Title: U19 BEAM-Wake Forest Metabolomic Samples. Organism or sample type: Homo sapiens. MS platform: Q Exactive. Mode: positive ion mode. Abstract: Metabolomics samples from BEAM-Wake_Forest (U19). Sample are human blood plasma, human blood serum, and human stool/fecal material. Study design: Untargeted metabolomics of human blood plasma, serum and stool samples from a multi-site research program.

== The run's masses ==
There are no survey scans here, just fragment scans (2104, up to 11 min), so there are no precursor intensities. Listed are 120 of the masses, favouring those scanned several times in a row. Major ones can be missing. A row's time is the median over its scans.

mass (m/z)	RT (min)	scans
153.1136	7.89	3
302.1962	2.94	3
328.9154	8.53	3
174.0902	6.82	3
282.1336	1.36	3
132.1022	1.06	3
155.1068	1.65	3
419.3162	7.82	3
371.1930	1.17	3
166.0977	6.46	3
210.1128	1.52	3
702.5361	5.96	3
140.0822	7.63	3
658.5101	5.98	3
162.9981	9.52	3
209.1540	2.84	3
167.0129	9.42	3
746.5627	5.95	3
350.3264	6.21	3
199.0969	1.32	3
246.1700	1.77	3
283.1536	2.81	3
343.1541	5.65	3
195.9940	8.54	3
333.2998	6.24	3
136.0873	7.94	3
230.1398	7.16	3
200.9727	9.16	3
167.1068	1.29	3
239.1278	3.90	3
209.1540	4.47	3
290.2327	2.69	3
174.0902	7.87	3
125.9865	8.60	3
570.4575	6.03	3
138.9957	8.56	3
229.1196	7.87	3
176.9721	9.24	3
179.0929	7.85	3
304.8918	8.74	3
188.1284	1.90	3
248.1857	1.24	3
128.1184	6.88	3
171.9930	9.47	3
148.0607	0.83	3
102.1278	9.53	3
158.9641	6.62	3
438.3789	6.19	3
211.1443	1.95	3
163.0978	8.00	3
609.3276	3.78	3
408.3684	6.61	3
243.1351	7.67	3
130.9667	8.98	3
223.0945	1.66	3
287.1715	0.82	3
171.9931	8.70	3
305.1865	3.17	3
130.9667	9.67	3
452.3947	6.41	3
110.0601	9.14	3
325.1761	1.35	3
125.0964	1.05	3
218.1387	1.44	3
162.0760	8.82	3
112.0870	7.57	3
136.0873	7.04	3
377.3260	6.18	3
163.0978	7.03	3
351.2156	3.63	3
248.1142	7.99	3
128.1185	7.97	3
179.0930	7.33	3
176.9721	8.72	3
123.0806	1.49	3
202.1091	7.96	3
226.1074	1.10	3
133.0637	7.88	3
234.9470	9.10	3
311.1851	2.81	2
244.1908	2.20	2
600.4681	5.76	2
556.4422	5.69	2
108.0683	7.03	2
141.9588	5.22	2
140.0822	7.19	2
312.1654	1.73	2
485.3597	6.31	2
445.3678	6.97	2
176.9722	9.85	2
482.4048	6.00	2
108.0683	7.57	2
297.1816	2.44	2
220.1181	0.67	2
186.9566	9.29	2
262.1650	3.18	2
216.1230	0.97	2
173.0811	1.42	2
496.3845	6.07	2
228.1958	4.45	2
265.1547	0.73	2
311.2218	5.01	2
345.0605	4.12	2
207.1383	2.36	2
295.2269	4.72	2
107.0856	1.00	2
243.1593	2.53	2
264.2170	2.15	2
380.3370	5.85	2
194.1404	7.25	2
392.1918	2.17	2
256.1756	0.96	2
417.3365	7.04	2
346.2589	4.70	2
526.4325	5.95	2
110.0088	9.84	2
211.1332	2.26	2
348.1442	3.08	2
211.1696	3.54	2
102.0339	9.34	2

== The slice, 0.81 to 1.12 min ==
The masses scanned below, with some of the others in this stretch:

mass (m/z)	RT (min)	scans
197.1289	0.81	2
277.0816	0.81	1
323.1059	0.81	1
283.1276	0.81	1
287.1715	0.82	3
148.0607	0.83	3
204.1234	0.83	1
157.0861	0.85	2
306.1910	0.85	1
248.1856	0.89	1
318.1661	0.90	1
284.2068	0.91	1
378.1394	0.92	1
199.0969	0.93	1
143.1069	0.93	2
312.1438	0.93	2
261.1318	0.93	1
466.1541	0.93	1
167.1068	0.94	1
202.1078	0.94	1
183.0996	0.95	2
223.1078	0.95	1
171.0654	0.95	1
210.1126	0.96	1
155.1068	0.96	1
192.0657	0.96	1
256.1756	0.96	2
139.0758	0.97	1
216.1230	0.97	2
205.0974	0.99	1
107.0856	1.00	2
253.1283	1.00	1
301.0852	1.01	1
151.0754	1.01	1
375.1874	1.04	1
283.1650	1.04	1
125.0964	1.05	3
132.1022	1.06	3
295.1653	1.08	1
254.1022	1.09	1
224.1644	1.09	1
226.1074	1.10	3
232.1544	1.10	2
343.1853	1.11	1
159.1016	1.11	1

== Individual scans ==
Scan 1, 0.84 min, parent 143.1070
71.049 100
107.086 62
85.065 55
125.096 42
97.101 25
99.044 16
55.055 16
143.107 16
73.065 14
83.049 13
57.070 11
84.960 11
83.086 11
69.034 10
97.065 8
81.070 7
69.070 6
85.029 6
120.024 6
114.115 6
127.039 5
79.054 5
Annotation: Ion formula C8H15O2+; adduct and structure open.
Peak assignments:
- 55.055: C4H7+ (C4H8O2 lost)
- 57.070: C4H9+ (C4H6O2 lost)
- 69.034: C4H5O+ (C4H10O lost)
- 69.070: C5H9+ (C3H6O2 lost)
- 71.049: C4H7O+ (C4H8O lost)
- 73.065: C4H9O+ (C4H6O lost)
- 79.054: C6H7+
- 81.070: C6H9+ (C2H6O2 lost)
- 83.049: C5H7O+ (C3H8O lost)
- 83.086: C6H11+ (C2H4O2 lost)
- 85.029: C4H5O2+ (C4H10 lost)
- 85.065: C5H9O+ (C3H6O lost)
- 97.065: C6H9O+ (C2H6O lost)
- 97.101: C7H13+ (CH2O2 lost)
- 99.044: C5H7O2+ (C3H8 lost)
- 107.086: C8H11+ (2 H2O lost)
- 125.096: C8H13O+ (H2O lost)
- 143.107: C8H15O2+ (precursor)

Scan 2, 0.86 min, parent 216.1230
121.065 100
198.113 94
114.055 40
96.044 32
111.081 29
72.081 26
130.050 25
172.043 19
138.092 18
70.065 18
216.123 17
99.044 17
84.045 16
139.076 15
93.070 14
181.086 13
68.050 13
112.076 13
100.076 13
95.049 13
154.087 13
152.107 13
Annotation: Ion formula C10H18NO4+; adduct and structure open.
Peak assignments:
- 68.050: C4H6N+
- 70.065: C4H8N+
- 72.081: C4H10N+
- 84.045: C4H6NO+
- 93.070: C7H9+
- 95.049: C6H7O+
- 96.044: C5H6NO+
- 99.044: C5H7O2+
- 100.076: C5H10NO+
- 111.081: C7H11O+
- 112.076: C6H10NO+
- 114.055: C5H8NO2+
- 121.065: C8H9O+
- 130.050: C5H8NO3+ (C5H10O lost)
- 138.092: C8H12NO+ (C2H6O3 lost)
- 139.076: C8H11O2+ (C2H7NO2 lost)
- 152.107: C9H14NO+ (CH2O2 + H2O lost)
- 154.087: C8H12NO2+ (C2H6O2 lost)
- 181.086: C10H13O3+ (H2O + NH3 lost)
- 198.113: C10H16NO3+ (H2O lost)
- 216.123: C10H18NO4+ (precursor)

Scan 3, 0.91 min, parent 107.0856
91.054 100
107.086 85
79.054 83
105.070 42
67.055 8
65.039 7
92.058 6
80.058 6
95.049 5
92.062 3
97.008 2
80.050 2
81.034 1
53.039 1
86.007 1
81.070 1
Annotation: Ion formula C8H11+; adduct and structure open.
Peak assignments:
- 65.039: C5H5+ (C3H6 lost)
- 67.055: C5H7+ (C3H4 lost)
- 79.054: C6H7+ (C2H4 lost)
- 91.054: C7H7+ (CH4 lost)
- 107.086: C8H11+ (precursor)

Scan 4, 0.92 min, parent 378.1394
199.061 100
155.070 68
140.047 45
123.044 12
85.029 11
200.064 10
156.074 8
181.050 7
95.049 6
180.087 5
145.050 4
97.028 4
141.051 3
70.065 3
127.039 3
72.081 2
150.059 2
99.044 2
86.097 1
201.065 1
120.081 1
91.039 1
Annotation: Glucosyringic acid, COc1cc(C(=O)O)cc(OC)c1OC1OC(CO)C(O)C(O)C1O or a close isomer (C15H20O10, [M+NH4]+).
Peak assignments:
- 85.029: C4H5O2+
- 95.049: C6H7O+
- 123.044: C7H7O2+
- 140.047: C7H8O3+•
- 155.070: C8H11O3+
- 180.087: C6H14NO5+
- 181.050: C9H9O4+
- 199.061: C9H11O5+
Chance of each structure for C15H20O10 [M+NH4]+:
- Glucosyringic acid, COc1cc(C(=O)O)cc(OC)c1OC1OC(CO)C(O)C(O)C1O (40%)
- Benzoic acid + 1O, 2MeO, O-Hex, COc1cc(C(=O)OC2OC(CO)C(O)C(O)C2O)cc(OC)c1O (12%)
- something else (48%)

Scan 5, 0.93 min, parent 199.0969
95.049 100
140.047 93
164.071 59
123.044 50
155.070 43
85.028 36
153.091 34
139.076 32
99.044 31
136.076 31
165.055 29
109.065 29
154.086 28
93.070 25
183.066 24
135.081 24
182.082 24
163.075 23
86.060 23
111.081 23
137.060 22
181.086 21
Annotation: Ion C10H15O4+, likely [M+H]+ of C10H14O4; structure open.
Peak assignments:
- 85.028: C4H5O2+
- 93.070: C7H9+
- 95.049: C6H7O+
- 99.044: C5H7O2+
- 109.065: C7H9O+ (C3H6O3 lost)
- 111.081: C7H11O+ (C3H4O3 lost)
- 123.044: C7H7O2+ (C3H8O2 lost)
- 135.081: C9H11O+ (CH2O2 + H2O lost)
- 137.060: C8H9O2+ (C2H6O2 lost)
- 139.076: C8H11O2+ (C2H4O2 lost)
- 140.047: C7H8O3+•
- 153.091: C9H13O2+ (CH2O2 lost)
- 155.070: C8H11O3+ (C2H4O lost)
- 163.075: C10H11O2+ (2 H2O lost)
- 165.055: C9H9O3+
- 181.086: C10H13O3+ (H2O lost)
- 183.066: C9H11O4+ (CH4 lost)

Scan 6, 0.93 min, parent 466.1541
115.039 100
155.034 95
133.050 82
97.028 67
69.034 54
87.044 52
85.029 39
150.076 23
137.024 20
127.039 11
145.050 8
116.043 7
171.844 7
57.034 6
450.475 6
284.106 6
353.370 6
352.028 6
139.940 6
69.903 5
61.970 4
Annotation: Ion formula C18H28NO13+; adduct and structure open.
Peak assignments:
- 57.034: C3H5O+
- 69.034: C4H5O+
- 85.029: C4H5O2+
- 87.044: C4H7O2+
- 97.028: C5H5O2+
- 115.039: C5H7O3+
- 127.039: C6H7O3+
- 133.050: C5H9O4+
- 137.024: C7H5O3+
- 145.050: C6H9O4+
- 150.076: C5H12NO4+
- 155.034: C7H7O4+

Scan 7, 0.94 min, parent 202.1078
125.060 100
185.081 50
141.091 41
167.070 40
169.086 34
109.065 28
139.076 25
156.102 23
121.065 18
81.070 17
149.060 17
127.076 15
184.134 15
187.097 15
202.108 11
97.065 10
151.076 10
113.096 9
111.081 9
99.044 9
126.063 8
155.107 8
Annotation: Ion formula C9H16NO4+; adduct and structure open.
Peak assignments:
- 81.070: C6H9+
- 97.065: C6H9O+
- 99.044: C5H7O2+
- 109.065: C7H9O+ (C2H7NO3 lost)
- 111.081: C7H11O+ (C2H5NO3 lost)
- 113.096: C7H13O+ (C2H3NO3 lost)
- 121.065: C8H9O+
- 125.060: C7H9O2+ (C2H7NO2 lost)
- 127.076: C7H11O2+ (C2H5NO2 lost)
- 139.076: C8H11O2+ (CH5NO2 lost)
- 141.091: C8H13O2+ (CH3NO2 lost)
- 149.060: C9H9O2+ (2 H2O + NH3 lost)
- 156.102: C8H14NO2+ (CH2O2 lost)
- 167.070: C9H11O3+ (H2O + NH3 lost)
- 185.081: C9H13O4+ (NH3 lost)
- 202.108: C9H16NO4+ (precursor)

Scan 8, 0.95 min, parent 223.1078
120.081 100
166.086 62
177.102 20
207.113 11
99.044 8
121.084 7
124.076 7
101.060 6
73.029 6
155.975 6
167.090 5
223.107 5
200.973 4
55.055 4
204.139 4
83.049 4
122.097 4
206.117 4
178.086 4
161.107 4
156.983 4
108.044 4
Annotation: C11H14N2O3, [M+H]+: Glycyl-L-phenylalanine or an isomer (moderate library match). NCC(=O)NC(Cc1ccccc1)C(=O)O.
Peak assignments:
- 55.055: C4H7+
- 101.060: C5H9O2+
- 108.044: C6H6NO+
- 120.081: C8H10N+
- 122.097: C8H12N+
- 166.086: C9H12NO2+ (C2H3NO lost)
- 177.102: C10H13N2O+ (CH2O2 lost)
- 178.086: C10H12NO2+ (CH3NO lost)
- 223.107: C11H15N2O3+ (precursor)

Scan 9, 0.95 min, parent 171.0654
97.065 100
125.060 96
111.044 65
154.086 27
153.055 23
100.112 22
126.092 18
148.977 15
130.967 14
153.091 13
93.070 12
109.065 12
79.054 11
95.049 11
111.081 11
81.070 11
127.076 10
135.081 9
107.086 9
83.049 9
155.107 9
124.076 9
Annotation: Ion C8H11O4+, likely [M+H]+ of C8H10O4; structure open.
Peak assignments:
- 79.054: C6H7+ (C2H4O4 lost)
- 81.070: C6H9+ (C2H2O4 lost)
- 83.049: C5H7O+ (C3H4O3 lost)
- 93.070: C7H9+ (CH2O4 lost)
- 95.049: C6H7O+ (C2H4O3 lost)
- 97.065: C6H9O+ (C2H2O3 lost)
- 109.065: C7H9O+ (CH2O3 lost)
- 111.044: C6H7O2+ (C2H4O2 lost)
- 125.060: C7H9O2+ (CH2O2 lost)
- 127.076: C7H11O2+ (CO2 lost)
- 153.055: C8H9O3+ (H2O lost)

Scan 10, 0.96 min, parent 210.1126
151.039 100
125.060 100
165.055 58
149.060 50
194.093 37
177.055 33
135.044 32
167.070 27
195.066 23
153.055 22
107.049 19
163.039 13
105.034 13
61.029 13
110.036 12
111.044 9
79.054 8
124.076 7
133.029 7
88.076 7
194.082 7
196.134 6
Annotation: Ion formula C11H16NO3+; adduct and structure open.
Peak assignments:
- 61.029: C2H5O2+
- 79.054: C6H7+
- 105.034: C7H5O+
- 107.049: C7H7O+
- 110.036: C6H6O2+•
- 111.044: C6H7O2+ (C5H9NO lost)
- 125.060: C7H9O2+ (C4H7NO lost)
- 133.029: C8H5O2+
- 135.044: C8H7O2+ (C3H9NO lost)
- 149.060: C9H9O2+ (C2H7NO lost)
- 151.039: C8H7O3+ (C3H9N lost)
- 153.055: C8H9O3+ (C3H7N lost)
- 165.055: C9H9O3+ (C2H7N lost)
- 167.070: C9H11O3+ (C2H5N lost)
- 194.082: C10H12NO3+ (CH4 lost)

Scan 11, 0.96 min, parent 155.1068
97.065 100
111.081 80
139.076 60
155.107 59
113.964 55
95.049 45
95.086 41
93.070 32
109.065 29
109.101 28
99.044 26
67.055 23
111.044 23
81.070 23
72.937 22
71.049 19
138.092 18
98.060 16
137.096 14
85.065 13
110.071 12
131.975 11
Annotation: Ion formula C9H15O2+; adduct and structure open.
Peak assignments:
- 67.055: C5H7+ (C4H8O2 lost)
- 71.049: C4H7O+ (C5H8O lost)
- 81.070: C6H9+ (C3H6O2 lost)
- 85.065: C5H9O+ (C4H6O lost)
- 93.070: C7H9+ (C2H6O2 lost)
- 95.049: C6H7O+ (C3H8O lost)
- 95.086: C7H11+ (C2H4O2 lost)
- 97.065: C6H9O+ (C3H6O lost)
- 99.044: C5H7O2+ (C4H8 lost)
- 109.065: C7H9O+ (C2H6O lost)
- 109.101: C8H13+ (CH2O2 lost)
- 111.044: C6H7O2+ (C3H8 lost)
- 111.081: C7H11O+ (C2H4O lost)
- 137.096: C9H13O+ (H2O lost)
- 139.076: C8H11O2+ (CH4 lost)
- 155.107: C9H15O2+ (precursor)

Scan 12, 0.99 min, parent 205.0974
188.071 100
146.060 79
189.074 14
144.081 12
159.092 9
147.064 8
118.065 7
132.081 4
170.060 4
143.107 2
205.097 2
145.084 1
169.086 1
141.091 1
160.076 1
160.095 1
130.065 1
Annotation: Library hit: Tryptophan; C11H12N2O2; [M+H]+; NC(Cc1c[nH]c2ccccc12)C(=O)O. Could also be O=C(O)CNCc1c[nH]c2ccccc12.
Peak assignments:
- 118.065: C8H8N+ (C3H5NO2 lost)
- 130.065: C9H8N+ (C2H5NO2 lost)
- 132.081: C9H10N+ (C2H3NO2 lost)
- 144.081: C10H10N+ (CH3NO2 lost)
- 146.060: C9H8NO+ (C2H5NO lost)
- 159.092: C10H11N2+ (CH2O2 lost)
- 160.076: C10H10NO+ (CH3NO lost)
- 170.060: C11H8NO+ (H2O + NH3 lost)
- 188.071: C11H10NO2+ (NH3 lost)
- 205.097: C11H13N2O2+ (precursor)

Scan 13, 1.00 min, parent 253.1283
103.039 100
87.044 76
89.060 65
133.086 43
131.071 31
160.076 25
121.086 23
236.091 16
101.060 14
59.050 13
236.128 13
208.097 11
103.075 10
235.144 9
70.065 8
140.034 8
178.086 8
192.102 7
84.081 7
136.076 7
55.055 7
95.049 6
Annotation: Ion C10H21O7+, likely [M+H]+ of C10H20O7; structure open.
Peak assignments:
- 55.055: C4H7+
- 59.050: C3H7O+
- 87.044: C4H7O2+
- 89.060: C4H9O2+
- 95.049: C6H7O+
- 101.060: C5H9O2+
- 103.039: C4H7O3+
- 103.075: C5H11O2+
- 121.086: C5H13O3+
- 131.071: C6H11O3+
- 133.086: C6H13O3+

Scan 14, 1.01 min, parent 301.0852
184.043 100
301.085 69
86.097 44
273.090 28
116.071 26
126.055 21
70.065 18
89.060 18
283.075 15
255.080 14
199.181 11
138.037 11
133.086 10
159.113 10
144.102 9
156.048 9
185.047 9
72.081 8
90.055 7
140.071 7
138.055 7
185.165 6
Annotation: Ion C12H17N2O5S+, likely [M+H]+ of C12H16N2O5S; structure open.
Peak assignments:
- 70.065: C4H8N+
- 72.081: C4H10N+
- 86.097: C5H12N+
- 89.060: C4H9O2+
- 90.055: C3H8NO2+
- 116.071: C5H10NO2+
- 126.055: C6H8NO2+
- 133.086: C6H13O3+
- 138.037: C7H8NS+
- 138.055: C7H8NO2+
- 140.071: C7H10NO2+
- 144.102: C7H14NO2+
- 156.048: C7H10NOS+
- 184.043: C8H10NO2S+
- 255.080: C11H15N2O3S+ (CH2O2 lost)
- 273.090: C11H17N2O4S+ (CO lost)
- 283.075: C12H15N2O4S+ (H2O lost)
- 301.085: C12H17N2O5S+ (precursor)

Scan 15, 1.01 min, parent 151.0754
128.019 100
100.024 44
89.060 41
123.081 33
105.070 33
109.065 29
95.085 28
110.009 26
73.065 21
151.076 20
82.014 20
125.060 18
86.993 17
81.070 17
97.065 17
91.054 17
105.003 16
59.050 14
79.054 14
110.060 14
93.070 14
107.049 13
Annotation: Ion C9H11O2+, likely [M+H]+ of C9H10O2; structure open.

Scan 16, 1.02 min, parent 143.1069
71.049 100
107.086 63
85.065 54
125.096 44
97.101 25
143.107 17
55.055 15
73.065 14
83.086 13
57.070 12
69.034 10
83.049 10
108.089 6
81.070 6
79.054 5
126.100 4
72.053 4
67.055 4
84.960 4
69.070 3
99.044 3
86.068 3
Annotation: Ion formula C8H15O2+; adduct and structure open.
Peak assignments:
- 55.055: C4H7+ (C4H8O2 lost)
- 57.070: C4H9+ (C4H6O2 lost)
- 67.055: C5H7+ (C3H8O2 lost)
- 69.034: C4H5O+ (C4H10O lost)
- 71.049: C4H7O+ (C4H8O lost)
- 73.065: C4H9O+ (C4H6O lost)
- 79.054: C6H7+
- 81.070: C6H9+ (C2H6O2 lost)
- 83.049: C5H7O+ (C3H8O lost)
- 83.086: C6H11+ (C2H4O2 lost)
- 85.065: C5H9O+ (C3H6O lost)
- 97.101: C7H13+ (CH2O2 lost)
- 107.086: C8H11+ (2 H2O lost)
- 125.096: C8H13O+ (H2O lost)
- 143.107: C8H15O2+ (precursor)

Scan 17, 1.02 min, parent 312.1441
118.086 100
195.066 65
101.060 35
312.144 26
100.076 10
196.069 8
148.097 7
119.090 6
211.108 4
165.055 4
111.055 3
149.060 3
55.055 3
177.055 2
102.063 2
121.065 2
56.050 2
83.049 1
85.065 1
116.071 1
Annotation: Tentative composition C15H22NO6+.
Peak assignments:
- 100.076: C5H10NO+
- 101.060: C5H9O2+
- 118.086: C5H12NO2+
- 148.097: C6H14NO3+
- 195.066: C10H11O4+
- 312.144: C15H22NO6+ (precursor)

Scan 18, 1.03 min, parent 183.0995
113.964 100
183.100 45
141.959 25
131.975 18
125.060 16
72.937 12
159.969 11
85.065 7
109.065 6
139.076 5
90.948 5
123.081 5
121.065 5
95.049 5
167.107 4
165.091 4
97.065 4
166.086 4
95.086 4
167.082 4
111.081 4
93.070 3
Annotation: Tentative composition C6H11N6O+. This scan alone may not settle the call. Much of the strong signal is not assigned to this ion.

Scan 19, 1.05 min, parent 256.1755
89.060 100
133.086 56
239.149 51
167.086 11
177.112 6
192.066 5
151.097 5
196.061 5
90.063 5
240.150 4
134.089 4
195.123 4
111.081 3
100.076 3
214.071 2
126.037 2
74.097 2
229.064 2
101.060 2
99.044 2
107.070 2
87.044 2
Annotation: [M+NH4]+ of C10H22O6; probably pentaethylene glycol, OCCOCCOCCOCCOCCO or a near isomer.
Peak assignments:
- 89.060: C4H9O2+
- 133.086: C6H13O3+
- 151.097: C6H15O4+
- 177.112: C8H17O4+
- 239.149: C10H23O6+ (NH3 lost)
Chance of each structure for C10H22O6 [M+NH4]+:
- pentaethylene glycol, OCCOCCOCCOCCOCCO (43%)
- something else (57%)

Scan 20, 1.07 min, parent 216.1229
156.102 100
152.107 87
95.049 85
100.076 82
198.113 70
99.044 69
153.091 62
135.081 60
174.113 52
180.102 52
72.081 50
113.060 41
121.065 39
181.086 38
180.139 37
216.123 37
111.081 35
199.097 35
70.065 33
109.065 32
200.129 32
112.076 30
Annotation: Comes out with scan 5, and the two masses fit one molecule, C10H14O4, as [M+H]+ there and [M+NH4]+ here. That would make the ion C10H18NO4+.
Peak assignments:
- 70.065: C4H8N+
- 72.081: C4H10N+
- 95.049: C6H7O+
- 99.044: C5H7O2+
- 100.076: C5H10NO+
- 109.065: C7H9O+
- 111.081: C7H11O+
- 112.076: C6H10NO+
- 113.060: C6H9O2+
- 121.065: C8H9O+
- 135.081: C9H11O+
- 152.107: C9H14NO+ (CH2O2 + H2O lost)
- 153.091: C9H13O2+ (CH5NO2 lost)
- 156.102: C8H14NO2+ (C2H4O2 lost)
- 174.113: C8H16NO3+ (C2H2O lost)
- 180.102: C10H14NO2+ (2 H2O lost)
- 181.086: C10H13O3+ (H2O + NH3 lost)
- 198.113: C10H16NO3+ (H2O lost)
- 199.097: C10H15O4+ (NH3 lost)
- 216.123: C10H18NO4+ (precursor)
Chance of each structure for C10H17NO4 [M+H]+:
- 3-methyl-2-(4-oxopentanoylamino)butanoic acid, CC(=O)CCC(=O)NC(C(=O)O)C(C)C (37%)
- something else (63%)

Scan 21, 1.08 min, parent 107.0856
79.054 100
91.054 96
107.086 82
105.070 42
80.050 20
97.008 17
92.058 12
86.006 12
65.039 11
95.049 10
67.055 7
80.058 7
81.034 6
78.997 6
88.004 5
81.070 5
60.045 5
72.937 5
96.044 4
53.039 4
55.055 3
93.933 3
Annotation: Ion formula C8H11+; adduct and structure open.
Peak assignments:
- 65.039: C5H5+ (C3H6 lost)
- 67.055: C5H7+ (C3H4 lost)
- 79.054: C6H7+ (C2H4 lost)
- 81.070: C6H9+ (C2H2 lost)
- 91.054: C7H7+ (CH4 lost)
- 107.086: C8H11+ (precursor)

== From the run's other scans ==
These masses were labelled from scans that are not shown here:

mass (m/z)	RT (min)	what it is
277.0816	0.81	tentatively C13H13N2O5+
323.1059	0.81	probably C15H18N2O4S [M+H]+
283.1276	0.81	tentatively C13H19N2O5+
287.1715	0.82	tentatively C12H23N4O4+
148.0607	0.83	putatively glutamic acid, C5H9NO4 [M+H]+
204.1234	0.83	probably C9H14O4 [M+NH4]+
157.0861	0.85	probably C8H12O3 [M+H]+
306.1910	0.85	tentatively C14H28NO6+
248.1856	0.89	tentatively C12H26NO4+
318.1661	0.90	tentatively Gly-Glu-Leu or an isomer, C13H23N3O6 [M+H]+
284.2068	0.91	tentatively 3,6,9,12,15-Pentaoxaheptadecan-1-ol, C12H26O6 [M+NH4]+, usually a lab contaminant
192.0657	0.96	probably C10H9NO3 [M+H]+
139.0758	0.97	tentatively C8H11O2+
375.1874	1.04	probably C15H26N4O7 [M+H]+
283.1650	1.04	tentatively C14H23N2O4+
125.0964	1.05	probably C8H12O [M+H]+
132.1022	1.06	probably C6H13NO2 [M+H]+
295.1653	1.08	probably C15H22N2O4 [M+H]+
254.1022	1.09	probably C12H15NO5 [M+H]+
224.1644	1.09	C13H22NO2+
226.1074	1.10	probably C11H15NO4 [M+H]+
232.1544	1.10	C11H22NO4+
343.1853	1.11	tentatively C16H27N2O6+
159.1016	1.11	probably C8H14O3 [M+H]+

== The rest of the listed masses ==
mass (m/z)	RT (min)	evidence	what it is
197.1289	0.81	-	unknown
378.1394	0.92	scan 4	Glucosyringic acid or an isomer, C15H20O10 [M+NH4]+
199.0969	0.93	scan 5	probably C10H14O4 [M+H]+
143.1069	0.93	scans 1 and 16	C8H15O2+
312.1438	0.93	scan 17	tentatively C15H22NO6+
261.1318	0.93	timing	probably [M+Na]+ of the molecule that gives 256.1756 (likely pentaethylene glycol or an isomer), usually a lab contaminant
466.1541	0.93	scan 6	C18H28NO13+
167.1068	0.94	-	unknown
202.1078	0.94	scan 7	C9H16NO4+
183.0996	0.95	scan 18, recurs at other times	tentatively C6H11N6O+ (the spectrum may be mixed) (perhaps background, or a peak's tail)
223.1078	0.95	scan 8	tentatively Glycyl-L-phenylalanine or an isomer, C11H14N2O3 [M+H]+
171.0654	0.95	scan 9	probably C8H10O4 [M+H]+
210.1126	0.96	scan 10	C11H16NO3+
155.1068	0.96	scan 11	C9H15O2+
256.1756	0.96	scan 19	likely pentaethylene glycol or an isomer, C10H22O6 [M+NH4]+, usually a lab contaminant
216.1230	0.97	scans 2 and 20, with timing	probably [M+NH4]+ of the molecule that gives 199.0969 (C10H14O4)
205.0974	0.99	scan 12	putatively Tryptophan or an isomer, C11H12N2O2 [M+H]+
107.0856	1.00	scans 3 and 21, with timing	probably [M+H-H2O]+ of the molecule that gives 125.0964 (C8H12O)
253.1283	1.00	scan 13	probably C10H20O7 [M+H]+
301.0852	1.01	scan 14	probably C12H16N2O5S [M+H]+
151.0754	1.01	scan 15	probably C9H10O2 [M+H]+

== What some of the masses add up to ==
- At 0.93 min, 2 masses probably come from one molecule, C10H14O4: 199.0969 [M+H]+ and 216.1230 [M+NH4]+.
- At 0.96 min, 2 masses probably come from one molecule, likely pentaethylene glycol or an isomer (C10H22O6), usually a lab contaminant: 256.1756 [M+NH4]+ and 261.1318 [M+Na]+.
- At 1.05 min, 2 masses probably come from one molecule, C8H12O: 125.0964 [M+H]+ and 107.0856 [M+H-H2O]+.